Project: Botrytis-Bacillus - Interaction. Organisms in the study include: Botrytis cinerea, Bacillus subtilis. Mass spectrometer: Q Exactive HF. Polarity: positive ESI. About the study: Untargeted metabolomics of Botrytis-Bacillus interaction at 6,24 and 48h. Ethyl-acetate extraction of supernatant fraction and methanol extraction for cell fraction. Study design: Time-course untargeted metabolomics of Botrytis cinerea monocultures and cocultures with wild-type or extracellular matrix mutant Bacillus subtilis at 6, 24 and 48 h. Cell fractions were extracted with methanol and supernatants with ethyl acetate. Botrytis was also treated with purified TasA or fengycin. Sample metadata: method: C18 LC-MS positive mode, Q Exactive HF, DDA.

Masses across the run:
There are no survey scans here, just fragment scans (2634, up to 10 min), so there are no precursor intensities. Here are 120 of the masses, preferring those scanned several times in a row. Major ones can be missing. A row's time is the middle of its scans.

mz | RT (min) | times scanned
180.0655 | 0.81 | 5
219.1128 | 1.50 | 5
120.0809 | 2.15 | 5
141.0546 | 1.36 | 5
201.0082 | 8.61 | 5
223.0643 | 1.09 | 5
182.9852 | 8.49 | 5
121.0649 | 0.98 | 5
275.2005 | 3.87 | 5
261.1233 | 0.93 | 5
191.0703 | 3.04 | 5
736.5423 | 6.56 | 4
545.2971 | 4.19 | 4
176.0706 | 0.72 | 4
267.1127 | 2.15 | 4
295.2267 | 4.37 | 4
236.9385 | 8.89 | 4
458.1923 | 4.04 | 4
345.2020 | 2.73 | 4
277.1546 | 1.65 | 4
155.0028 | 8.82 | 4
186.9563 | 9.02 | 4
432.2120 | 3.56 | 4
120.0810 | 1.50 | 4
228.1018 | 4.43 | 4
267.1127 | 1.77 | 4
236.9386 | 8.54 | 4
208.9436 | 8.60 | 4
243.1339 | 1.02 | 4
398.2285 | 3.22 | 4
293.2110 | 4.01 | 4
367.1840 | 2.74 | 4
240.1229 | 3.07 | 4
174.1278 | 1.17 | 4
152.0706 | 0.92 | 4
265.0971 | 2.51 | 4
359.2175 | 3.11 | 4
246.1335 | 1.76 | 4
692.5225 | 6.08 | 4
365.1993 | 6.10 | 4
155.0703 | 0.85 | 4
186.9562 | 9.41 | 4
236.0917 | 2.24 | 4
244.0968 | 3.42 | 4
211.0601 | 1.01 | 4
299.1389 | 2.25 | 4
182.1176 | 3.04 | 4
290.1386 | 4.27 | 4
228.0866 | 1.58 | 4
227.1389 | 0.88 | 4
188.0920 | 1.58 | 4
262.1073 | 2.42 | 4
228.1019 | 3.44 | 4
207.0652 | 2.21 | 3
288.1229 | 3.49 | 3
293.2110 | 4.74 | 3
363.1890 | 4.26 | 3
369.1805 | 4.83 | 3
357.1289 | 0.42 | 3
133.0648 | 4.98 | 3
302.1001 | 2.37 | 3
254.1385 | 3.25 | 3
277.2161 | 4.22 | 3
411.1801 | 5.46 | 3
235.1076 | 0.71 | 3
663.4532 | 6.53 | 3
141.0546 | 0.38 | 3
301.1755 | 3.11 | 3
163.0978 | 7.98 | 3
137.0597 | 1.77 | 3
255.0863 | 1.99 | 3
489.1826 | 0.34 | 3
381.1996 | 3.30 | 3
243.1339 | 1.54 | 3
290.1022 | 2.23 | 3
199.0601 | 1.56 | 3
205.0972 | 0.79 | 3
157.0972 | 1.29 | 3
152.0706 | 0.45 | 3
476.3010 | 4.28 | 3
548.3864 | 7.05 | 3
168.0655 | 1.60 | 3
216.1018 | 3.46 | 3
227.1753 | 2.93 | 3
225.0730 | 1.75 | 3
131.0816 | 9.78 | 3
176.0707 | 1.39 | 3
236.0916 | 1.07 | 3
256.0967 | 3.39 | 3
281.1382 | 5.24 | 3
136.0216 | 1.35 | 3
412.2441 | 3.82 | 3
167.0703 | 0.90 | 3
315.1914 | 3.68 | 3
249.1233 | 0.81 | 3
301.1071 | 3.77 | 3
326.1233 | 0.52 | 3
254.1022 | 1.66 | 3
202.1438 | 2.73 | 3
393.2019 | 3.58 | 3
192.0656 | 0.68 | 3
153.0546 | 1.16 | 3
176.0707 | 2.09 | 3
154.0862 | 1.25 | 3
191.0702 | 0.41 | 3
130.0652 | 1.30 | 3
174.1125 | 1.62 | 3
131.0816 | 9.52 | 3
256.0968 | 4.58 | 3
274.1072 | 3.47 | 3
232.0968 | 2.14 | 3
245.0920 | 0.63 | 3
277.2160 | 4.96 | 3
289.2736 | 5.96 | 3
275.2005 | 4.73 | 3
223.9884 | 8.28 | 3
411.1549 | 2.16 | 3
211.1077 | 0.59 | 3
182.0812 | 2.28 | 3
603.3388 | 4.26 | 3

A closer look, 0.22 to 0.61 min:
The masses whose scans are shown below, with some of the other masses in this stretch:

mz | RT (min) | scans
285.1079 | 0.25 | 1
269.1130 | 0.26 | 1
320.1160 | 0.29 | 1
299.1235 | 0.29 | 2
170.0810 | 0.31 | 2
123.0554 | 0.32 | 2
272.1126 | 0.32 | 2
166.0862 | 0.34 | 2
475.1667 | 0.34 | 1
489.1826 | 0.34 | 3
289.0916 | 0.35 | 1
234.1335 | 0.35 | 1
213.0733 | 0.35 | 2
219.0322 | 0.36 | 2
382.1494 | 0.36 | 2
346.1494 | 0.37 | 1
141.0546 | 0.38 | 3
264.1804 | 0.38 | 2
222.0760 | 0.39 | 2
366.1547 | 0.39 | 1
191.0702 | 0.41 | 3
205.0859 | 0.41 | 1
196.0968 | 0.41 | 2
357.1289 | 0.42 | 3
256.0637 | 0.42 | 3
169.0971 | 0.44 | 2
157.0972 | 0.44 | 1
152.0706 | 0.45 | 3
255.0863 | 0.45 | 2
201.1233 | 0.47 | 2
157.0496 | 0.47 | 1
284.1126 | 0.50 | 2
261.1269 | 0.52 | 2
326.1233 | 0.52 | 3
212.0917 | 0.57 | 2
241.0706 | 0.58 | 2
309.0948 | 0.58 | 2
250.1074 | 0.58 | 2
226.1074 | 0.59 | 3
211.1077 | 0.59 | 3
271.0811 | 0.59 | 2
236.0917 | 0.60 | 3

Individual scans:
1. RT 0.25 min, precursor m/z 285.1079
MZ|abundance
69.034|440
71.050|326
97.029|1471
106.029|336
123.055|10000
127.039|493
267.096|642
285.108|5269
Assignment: Likely formula C12H17N2O6 ([M]+, ion C12H17N2O6+). Likely class: Organooxygen compounds.
Possible structures for C12H17N2O6 [M]+ (probability):
NC(=O)c1ccc[n+](C2OC(CO)C(O)C(O)C2O)c1 (in silico): 13%
NC(=O)c1ccc[n+](CC2OC(O)C(O)C(O)C2O)c1 (in silico): 6%
not listed: 81%
Fragment ions:
69.034 = C4H5O+
97.029 = C5H5O2+
123.055 = C6H7N2O+
127.039 = C6H7O3+
285.108 = C12H17N2O6+ (precursor)

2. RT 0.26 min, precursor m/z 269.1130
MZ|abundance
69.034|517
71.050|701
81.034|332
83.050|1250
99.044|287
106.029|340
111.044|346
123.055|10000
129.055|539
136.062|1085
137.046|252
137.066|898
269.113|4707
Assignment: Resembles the [M]+ spectrum of Nicotinamide riboside (NC(=O)c1ccc[n+](C2OC(CO)C(O)C2O)c1, m/z 255.0975); the precursor differs by +CH2. 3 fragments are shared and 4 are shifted. That gives C12H17N2O5+. Treat the relationship as a lead only.
Fragment ions:
69.034 = C4H5O+
71.050 = C4H7O+
83.050 = C5H7O+
99.044 = C5H7O2+
106.029 = C6H4NO+
123.055 = C6H7N2O+
269.113 = C12H17N2O5+ (precursor)

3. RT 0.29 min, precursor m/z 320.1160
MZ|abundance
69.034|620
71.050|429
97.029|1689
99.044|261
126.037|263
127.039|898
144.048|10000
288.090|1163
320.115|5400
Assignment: Level 4: C13H21NO6S | [M+H]+.
Fragment ions:
69.034 = C4H5O+
71.050 = C4H7O+
97.029 = C5H5O2+
127.039 = C6H7O3+
144.048 = C6H10NOS+
288.090 = C12H18NO5S+ loss of CH4O
320.115 = C13H22NO6S+ (precursor)

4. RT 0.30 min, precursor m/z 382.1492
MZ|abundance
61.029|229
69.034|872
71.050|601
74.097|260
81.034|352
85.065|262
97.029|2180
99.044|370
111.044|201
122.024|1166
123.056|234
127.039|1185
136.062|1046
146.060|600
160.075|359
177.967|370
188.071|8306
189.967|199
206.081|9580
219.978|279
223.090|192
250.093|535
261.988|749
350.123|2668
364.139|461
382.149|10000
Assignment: Formula C18H23NO8 ([M+H]+), rings plus double bonds: 8. No structure assigned.
Fragment ions:
69.034 = C4H5O+
71.050 = C4H7O+
97.029 = C5H5O2+
122.024 = C6H4NO2+
127.039 = C6H7O3+
146.060 = C9H8NO+
188.071 = C11H10NO2+
206.081 = C11H12NO3+
250.093 = C9H16NO7+
382.149 = C18H24NO8+ (precursor)

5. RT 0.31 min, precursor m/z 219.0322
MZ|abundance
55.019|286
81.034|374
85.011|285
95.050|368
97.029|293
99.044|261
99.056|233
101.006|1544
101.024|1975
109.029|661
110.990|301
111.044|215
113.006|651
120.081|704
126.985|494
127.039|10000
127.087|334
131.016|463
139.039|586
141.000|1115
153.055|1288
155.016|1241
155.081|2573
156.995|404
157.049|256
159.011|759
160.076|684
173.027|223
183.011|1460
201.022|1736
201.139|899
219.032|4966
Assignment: Ion formula probably C8H11O5S+.
Fragment ions:
101.006 = C4H5OS+
101.024 = C4H5O3+
109.029 = C6H5O2+
113.006 = C5H5OS+
126.985 = C5H3O2S+ loss of C3H8O3
127.039 = C6H7O3+ loss of C2H4O2S
131.016 = C5H7O2S+ loss of C3H4O3
139.039 = C7H7O3+ loss of CH4O2S
141.000 = C6H5O2S+ loss of C2H6O3
153.055 = C8H9O3+ loss of H2O2S
155.016 = C7H7O2S+ loss of CH2O2 + H2O
156.995 = C6H5O3S+ loss of C2H6O2
159.011 = C6H7O3S+ loss of C2H4O2
183.011 = C8H7O3S+ loss of 2 H2O
201.022 = C8H9O4S+ loss of H2O
219.032 = C8H11O5S+ (precursor)

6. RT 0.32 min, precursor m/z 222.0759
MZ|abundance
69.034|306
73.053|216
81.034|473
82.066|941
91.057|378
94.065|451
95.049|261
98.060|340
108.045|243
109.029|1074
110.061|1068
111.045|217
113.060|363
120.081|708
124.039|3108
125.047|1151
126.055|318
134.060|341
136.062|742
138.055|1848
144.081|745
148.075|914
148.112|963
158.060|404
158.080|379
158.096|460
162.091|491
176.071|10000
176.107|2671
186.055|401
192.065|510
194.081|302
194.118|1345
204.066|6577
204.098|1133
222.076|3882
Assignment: Likely formula C11H11NO4 ([M+H]+, ion C11H12NO4+).
Fragment ions:
81.034 = C5H5O+
82.066 = C5H8N+
94.065 = C6H8N+
109.029 = C6H5O2+
110.061 = C6H8NO+
120.081 = C8H10N+
124.039 = C6H6NO2+ loss of C5H6O2
125.047 = C6H7NO2+•
138.055 = C7H8NO2+ loss of C4H4O2
144.081 = C10H10N+ loss of CH2O4
148.075 = C9H10NO+ loss of C2H2O3
158.060 = C10H8NO+ loss of CH2O2 + H2O
176.071 = C10H10NO2+ loss of CH2O2
186.055 = C11H8NO2+ loss of 2 H2O
192.065 = C10H10NO3+ loss of CH2O
204.066 = C11H10NO3+ loss of H2O
222.076 = C11H12NO4+ (precursor)

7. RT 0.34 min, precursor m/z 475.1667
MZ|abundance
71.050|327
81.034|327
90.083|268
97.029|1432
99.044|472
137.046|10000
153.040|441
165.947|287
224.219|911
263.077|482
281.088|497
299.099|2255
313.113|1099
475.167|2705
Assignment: Low-mass fragments fit 137.046 C5H5N4O+, 97.029 C5H5O2+. Candidate ion formulas, none certain: C18H27N4O11+, score 0.41. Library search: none.

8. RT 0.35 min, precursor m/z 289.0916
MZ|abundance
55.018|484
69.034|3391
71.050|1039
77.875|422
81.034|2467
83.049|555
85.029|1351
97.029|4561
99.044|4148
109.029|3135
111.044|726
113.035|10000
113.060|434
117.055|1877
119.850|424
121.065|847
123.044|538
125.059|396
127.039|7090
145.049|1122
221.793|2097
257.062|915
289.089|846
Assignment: Composition C12H17O8+; not identified further.
Fragment ions:
55.018 = C3H3O+
69.034 = C4H5O+
71.050 = C4H7O+
81.034 = C5H5O+
83.049 = C5H7O+
85.029 = C4H5O2+
97.029 = C5H5O2+
99.044 = C5H7O2+
109.029 = C6H5O2+
111.044 = C6H7O2+
113.060 = C6H9O2+
117.055 = C5H9O3+
121.065 = C8H9O+
123.044 = C7H7O2+
127.039 = C6H7O3+
145.049 = C6H9O4+
289.089 = C12H17O8+ (precursor)

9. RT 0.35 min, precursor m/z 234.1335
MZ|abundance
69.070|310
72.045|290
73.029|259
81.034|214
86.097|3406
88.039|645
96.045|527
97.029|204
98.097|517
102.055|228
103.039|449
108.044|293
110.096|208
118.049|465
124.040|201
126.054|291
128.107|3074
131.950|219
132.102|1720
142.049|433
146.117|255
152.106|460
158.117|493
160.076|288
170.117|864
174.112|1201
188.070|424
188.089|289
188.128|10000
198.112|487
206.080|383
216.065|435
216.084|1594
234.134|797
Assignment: Likely formula C10H19NO5 ([M+H]+, ion C10H20NO5+). Likely class: Carboxylic acids and derivatives.
Possible structures for C10H19NO5 [M+H]+ (probability):
CC(C)CC(NCC(O)CC(=O)O)C(=O)O (in silico): 16%
CC(C)CC(NCCC(O)C(=O)O)C(=O)O: 11%
not listed: 73%
Fragment ions:
86.097 = C5H12N+
88.039 = C3H6NO2+
96.045 = C5H6NO+
98.097 = C6H12N+
103.039 = C4H7O3+
118.049 = C4H8NO3+
128.107 = C7H14NO+
132.102 = C6H14NO2+
152.106 = C9H14NO+
158.117 = C8H16NO2+ loss of C2H4O3
170.117 = C9H16NO2+ loss of CH2O2 + H2O
174.112 = C8H16NO3+ loss of C2H4O2
188.128 = C9H18NO3+ loss of CH2O2
234.134 = C10H20NO5+ (precursor)

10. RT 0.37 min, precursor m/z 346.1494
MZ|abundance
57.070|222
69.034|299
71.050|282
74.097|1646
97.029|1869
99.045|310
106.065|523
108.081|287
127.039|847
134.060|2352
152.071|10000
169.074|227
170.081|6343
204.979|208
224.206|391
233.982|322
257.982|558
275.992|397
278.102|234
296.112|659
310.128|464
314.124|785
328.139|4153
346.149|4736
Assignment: Composition C15H24NO8+; not identified further.
Fragment ions:
74.097 = C4H12N+
97.029 = C5H5O2+
106.065 = C7H8N+
127.039 = C6H7O3+
134.060 = C8H8NO+
152.071 = C8H10NO2+
170.081 = C8H12NO3+
310.128 = C15H20NO6+ loss of 2 H2O
314.124 = C14H20NO7+ loss of CH4O
328.139 = C15H22NO7+ loss of H2O
346.149 = C15H24NO8+ (precursor)

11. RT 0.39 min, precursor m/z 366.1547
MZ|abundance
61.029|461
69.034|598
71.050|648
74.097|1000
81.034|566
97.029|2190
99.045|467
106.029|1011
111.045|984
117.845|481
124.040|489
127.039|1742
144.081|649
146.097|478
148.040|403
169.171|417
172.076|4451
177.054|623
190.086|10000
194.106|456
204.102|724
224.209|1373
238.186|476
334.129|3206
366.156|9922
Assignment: Ion formula probably C18H24NO7+.
Possible structures for C18H23NO7 [M+H]+ (probability):
COC1OC2COC(c3ccccc3)OC2C(NC(C)=O)C1OC(C)=O: 34%
not listed: 66%
Fragment ions:
61.029 = C2H5O2+
69.034 = C4H5O+
71.050 = C4H7O+
74.097 = C4H12N+
81.034 = C5H5O+
97.029 = C5H5O2+
99.045 = C5H7O2+
106.029 = C6H4NO+
111.045 = C6H7O2+
124.040 = C6H6NO2+
127.039 = C6H7O3+
144.081 = C10H10N+
146.097 = C10H12N+
148.040 = C8H6NO2+
172.076 = C11H10NO+
177.054 = C10H9O3+
190.086 = C11H12NO2+
204.102 = C12H14NO2+
334.129 = C17H20NO6+ loss of CH4O
366.156 = C18H24NO7+ (precursor)

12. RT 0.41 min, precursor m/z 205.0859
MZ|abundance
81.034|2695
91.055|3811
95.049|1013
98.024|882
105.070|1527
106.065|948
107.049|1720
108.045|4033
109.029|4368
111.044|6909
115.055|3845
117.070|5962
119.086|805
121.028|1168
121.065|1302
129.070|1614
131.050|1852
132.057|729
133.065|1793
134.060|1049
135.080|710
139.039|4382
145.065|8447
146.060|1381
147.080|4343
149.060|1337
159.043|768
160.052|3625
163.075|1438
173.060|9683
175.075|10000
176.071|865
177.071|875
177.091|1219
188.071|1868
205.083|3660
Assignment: Composition C12H13O3+; not identified further.
Fragment ions:
81.034 = C5H5O+
91.055 = C7H7+
95.049 = C6H7O+
105.070 = C8H9+
107.049 = C7H7O+ loss of C5H6O2
109.029 = C6H5O2+ loss of C6H8O
111.044 = C6H7O2+ loss of C6H6O
115.055 = C9H7+ loss of C3H6O3
117.070 = C9H9+ loss of C3H4O3
119.086 = C9H11+ loss of C3H2O3
121.028 = C7H5O2+ loss of C5H8O
121.065 = C8H9O+ loss of C4H4O2
129.070 = C10H9+ loss of C2H4O3
131.050 = C9H7O+ loss of C3H6O2
133.065 = C9H9O+ loss of C3H4O2
135.080 = C9H11O+ loss of C3H2O2
139.039 = C7H7O3+ loss of C5H6
145.065 = C10H9O+ loss of C2H4O2
147.080 = C10H11O+ loss of C2H2O2
149.060 = C9H9O2+ loss of C3H4O
160.052 = C10H8O2+•
163.075 = C10H11O2+ loss of C2H2O
173.060 = C11H9O2+ loss of CH4O
175.075 = C11H11O2+ loss of CH2O
177.091 = C11H13O2+ loss of CO

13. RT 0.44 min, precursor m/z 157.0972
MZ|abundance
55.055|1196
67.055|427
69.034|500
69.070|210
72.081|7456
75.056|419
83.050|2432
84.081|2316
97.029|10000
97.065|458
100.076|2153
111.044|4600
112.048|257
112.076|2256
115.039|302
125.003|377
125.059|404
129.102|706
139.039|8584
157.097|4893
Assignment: Composition C7H13N2O2+; not identified further. Likely class: Carboxylic acids and derivatives. Possibly formed in the source.
Fragment ions:
55.055 = C4H7+
67.055 = C5H7+ loss of C2H6N2O2
69.034 = C4H5O+ loss of C3H8N2O
72.081 = C4H10N+ loss of C3H3NO2
75.056 = C2H7N2O+ loss of C5H6O
83.050 = C5H7O+ loss of C2H6N2O
84.081 = C5H10N+ loss of C2H3NO2
97.029 = C5H5O2+ loss of C2H8N2
97.065 = C6H9O+ loss of CH4N2O
100.076 = C5H10NO+ loss of C2H3NO
111.044 = C6H7O2+ loss of CH6N2
112.076 = C6H10NO+ loss of CH3NO
129.102 = C6H13N2O+ loss of CO
157.097 = C7H13N2O2+ (precursor)

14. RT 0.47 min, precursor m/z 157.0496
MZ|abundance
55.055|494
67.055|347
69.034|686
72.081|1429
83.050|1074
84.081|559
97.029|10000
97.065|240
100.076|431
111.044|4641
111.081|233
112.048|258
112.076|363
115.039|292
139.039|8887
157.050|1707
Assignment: Likely formula C7H8O4 ([M+H]+, ion C7H9O4+).
Possible structures for C7H8O4 [M+H]+ (probability):
4-carboxymethyl-3-methylbut-2-en-1,4-olide, CC1=CC(=O)OC1CC(=O)O: 12%
3-(5-oxo-2H-furan-4-yl)propanoic acid, O=C(O)CCC1=CCOC1=O: 4%
not listed: 84%
Fragment ions:
55.055 = C4H7+
69.034 = C4H5O+ loss of C3H4O3
83.050 = C5H7O+ loss of C2H2O3
97.029 = C5H5O2+ loss of C2H4O2
111.044 = C6H7O2+ loss of CH2O2
139.039 = C7H7O3+ loss of H2O
157.050 = C7H9O4+ (precursor)

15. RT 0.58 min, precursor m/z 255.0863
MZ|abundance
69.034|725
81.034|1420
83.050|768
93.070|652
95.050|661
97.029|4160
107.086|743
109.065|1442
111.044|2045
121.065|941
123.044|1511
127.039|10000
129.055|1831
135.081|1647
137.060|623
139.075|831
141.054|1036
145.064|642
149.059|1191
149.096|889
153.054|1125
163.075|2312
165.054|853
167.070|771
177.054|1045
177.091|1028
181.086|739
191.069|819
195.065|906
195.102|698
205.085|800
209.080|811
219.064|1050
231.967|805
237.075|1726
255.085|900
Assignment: Composition C12H15O6+; not identified further.
Fragment ions:
69.034 = C4H5O+
81.034 = C5H5O+
83.050 = C5H7O+
93.070 = C7H9+
95.050 = C6H7O+
97.029 = C5H5O2+
107.086 = C8H11+
109.065 = C7H9O+
111.044 = C6H7O2+
121.065 = C8H9O+
123.044 = C7H7O2+
127.039 = C6H7O3+
129.055 = C6H9O3+
135.081 = C9H11O+
137.060 = C8H9O2+
139.075 = C8H11O2+
141.054 = C7H9O3+
145.064 = C10H9O+
149.059 = C9H9O2+
149.096 = C10H13O+
153.054 = C8H9O3+
163.075 = C10H11O2+ loss of C2H4O4
167.070 = C9H11O3+ loss of C3H4O3
177.054 = C10H9O3+ loss of C2H6O3
177.091 = C11H13O2+ loss of CH2O4
181.086 = C10H13O3+ loss of C2H2O3
209.080 = C11H13O4+ loss of CH2O2
255.085 = C12H15O6+ (precursor)

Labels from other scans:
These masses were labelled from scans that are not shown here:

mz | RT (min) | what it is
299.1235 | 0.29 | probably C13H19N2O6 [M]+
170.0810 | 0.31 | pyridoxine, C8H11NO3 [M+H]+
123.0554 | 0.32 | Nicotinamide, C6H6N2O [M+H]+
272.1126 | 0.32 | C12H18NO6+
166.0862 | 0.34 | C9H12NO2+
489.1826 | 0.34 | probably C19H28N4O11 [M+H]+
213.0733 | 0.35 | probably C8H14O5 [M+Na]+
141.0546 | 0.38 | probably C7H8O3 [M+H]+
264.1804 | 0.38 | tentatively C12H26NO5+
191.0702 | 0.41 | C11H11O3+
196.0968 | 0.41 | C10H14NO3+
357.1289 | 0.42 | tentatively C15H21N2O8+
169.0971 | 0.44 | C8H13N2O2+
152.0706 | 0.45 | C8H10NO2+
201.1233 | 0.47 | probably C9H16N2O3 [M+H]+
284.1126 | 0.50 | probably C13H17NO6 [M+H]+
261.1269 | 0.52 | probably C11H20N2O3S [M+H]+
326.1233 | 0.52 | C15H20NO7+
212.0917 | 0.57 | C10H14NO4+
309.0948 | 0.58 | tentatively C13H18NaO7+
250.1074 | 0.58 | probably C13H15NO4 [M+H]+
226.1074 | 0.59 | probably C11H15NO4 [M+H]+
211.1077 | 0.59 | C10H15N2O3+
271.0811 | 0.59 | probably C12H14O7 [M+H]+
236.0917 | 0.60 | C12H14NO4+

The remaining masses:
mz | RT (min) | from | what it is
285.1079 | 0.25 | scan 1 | probably C12H17N2O6 [M]+
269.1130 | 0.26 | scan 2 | C12H17N2O5+
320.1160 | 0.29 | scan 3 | probably C13H21NO6S [M+H]+
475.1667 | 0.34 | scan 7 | unknown
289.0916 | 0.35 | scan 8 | C12H17O8+
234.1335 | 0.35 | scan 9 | probably C10H19NO5 [M+H]+
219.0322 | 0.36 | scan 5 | tentatively C8H11O5S+
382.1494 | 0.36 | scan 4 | probably C18H23NO8 [M+H]+
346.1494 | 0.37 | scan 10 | C15H24NO8+
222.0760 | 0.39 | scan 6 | probably C11H11NO4 [M+H]+
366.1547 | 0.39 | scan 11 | tentatively C18H24NO7+
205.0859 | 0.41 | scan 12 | C12H13O3+
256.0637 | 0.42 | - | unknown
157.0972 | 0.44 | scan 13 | C7H13N2O2+
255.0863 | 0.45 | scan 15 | C12H15O6+
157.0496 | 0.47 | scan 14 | probably C7H8O4 [M+H]+
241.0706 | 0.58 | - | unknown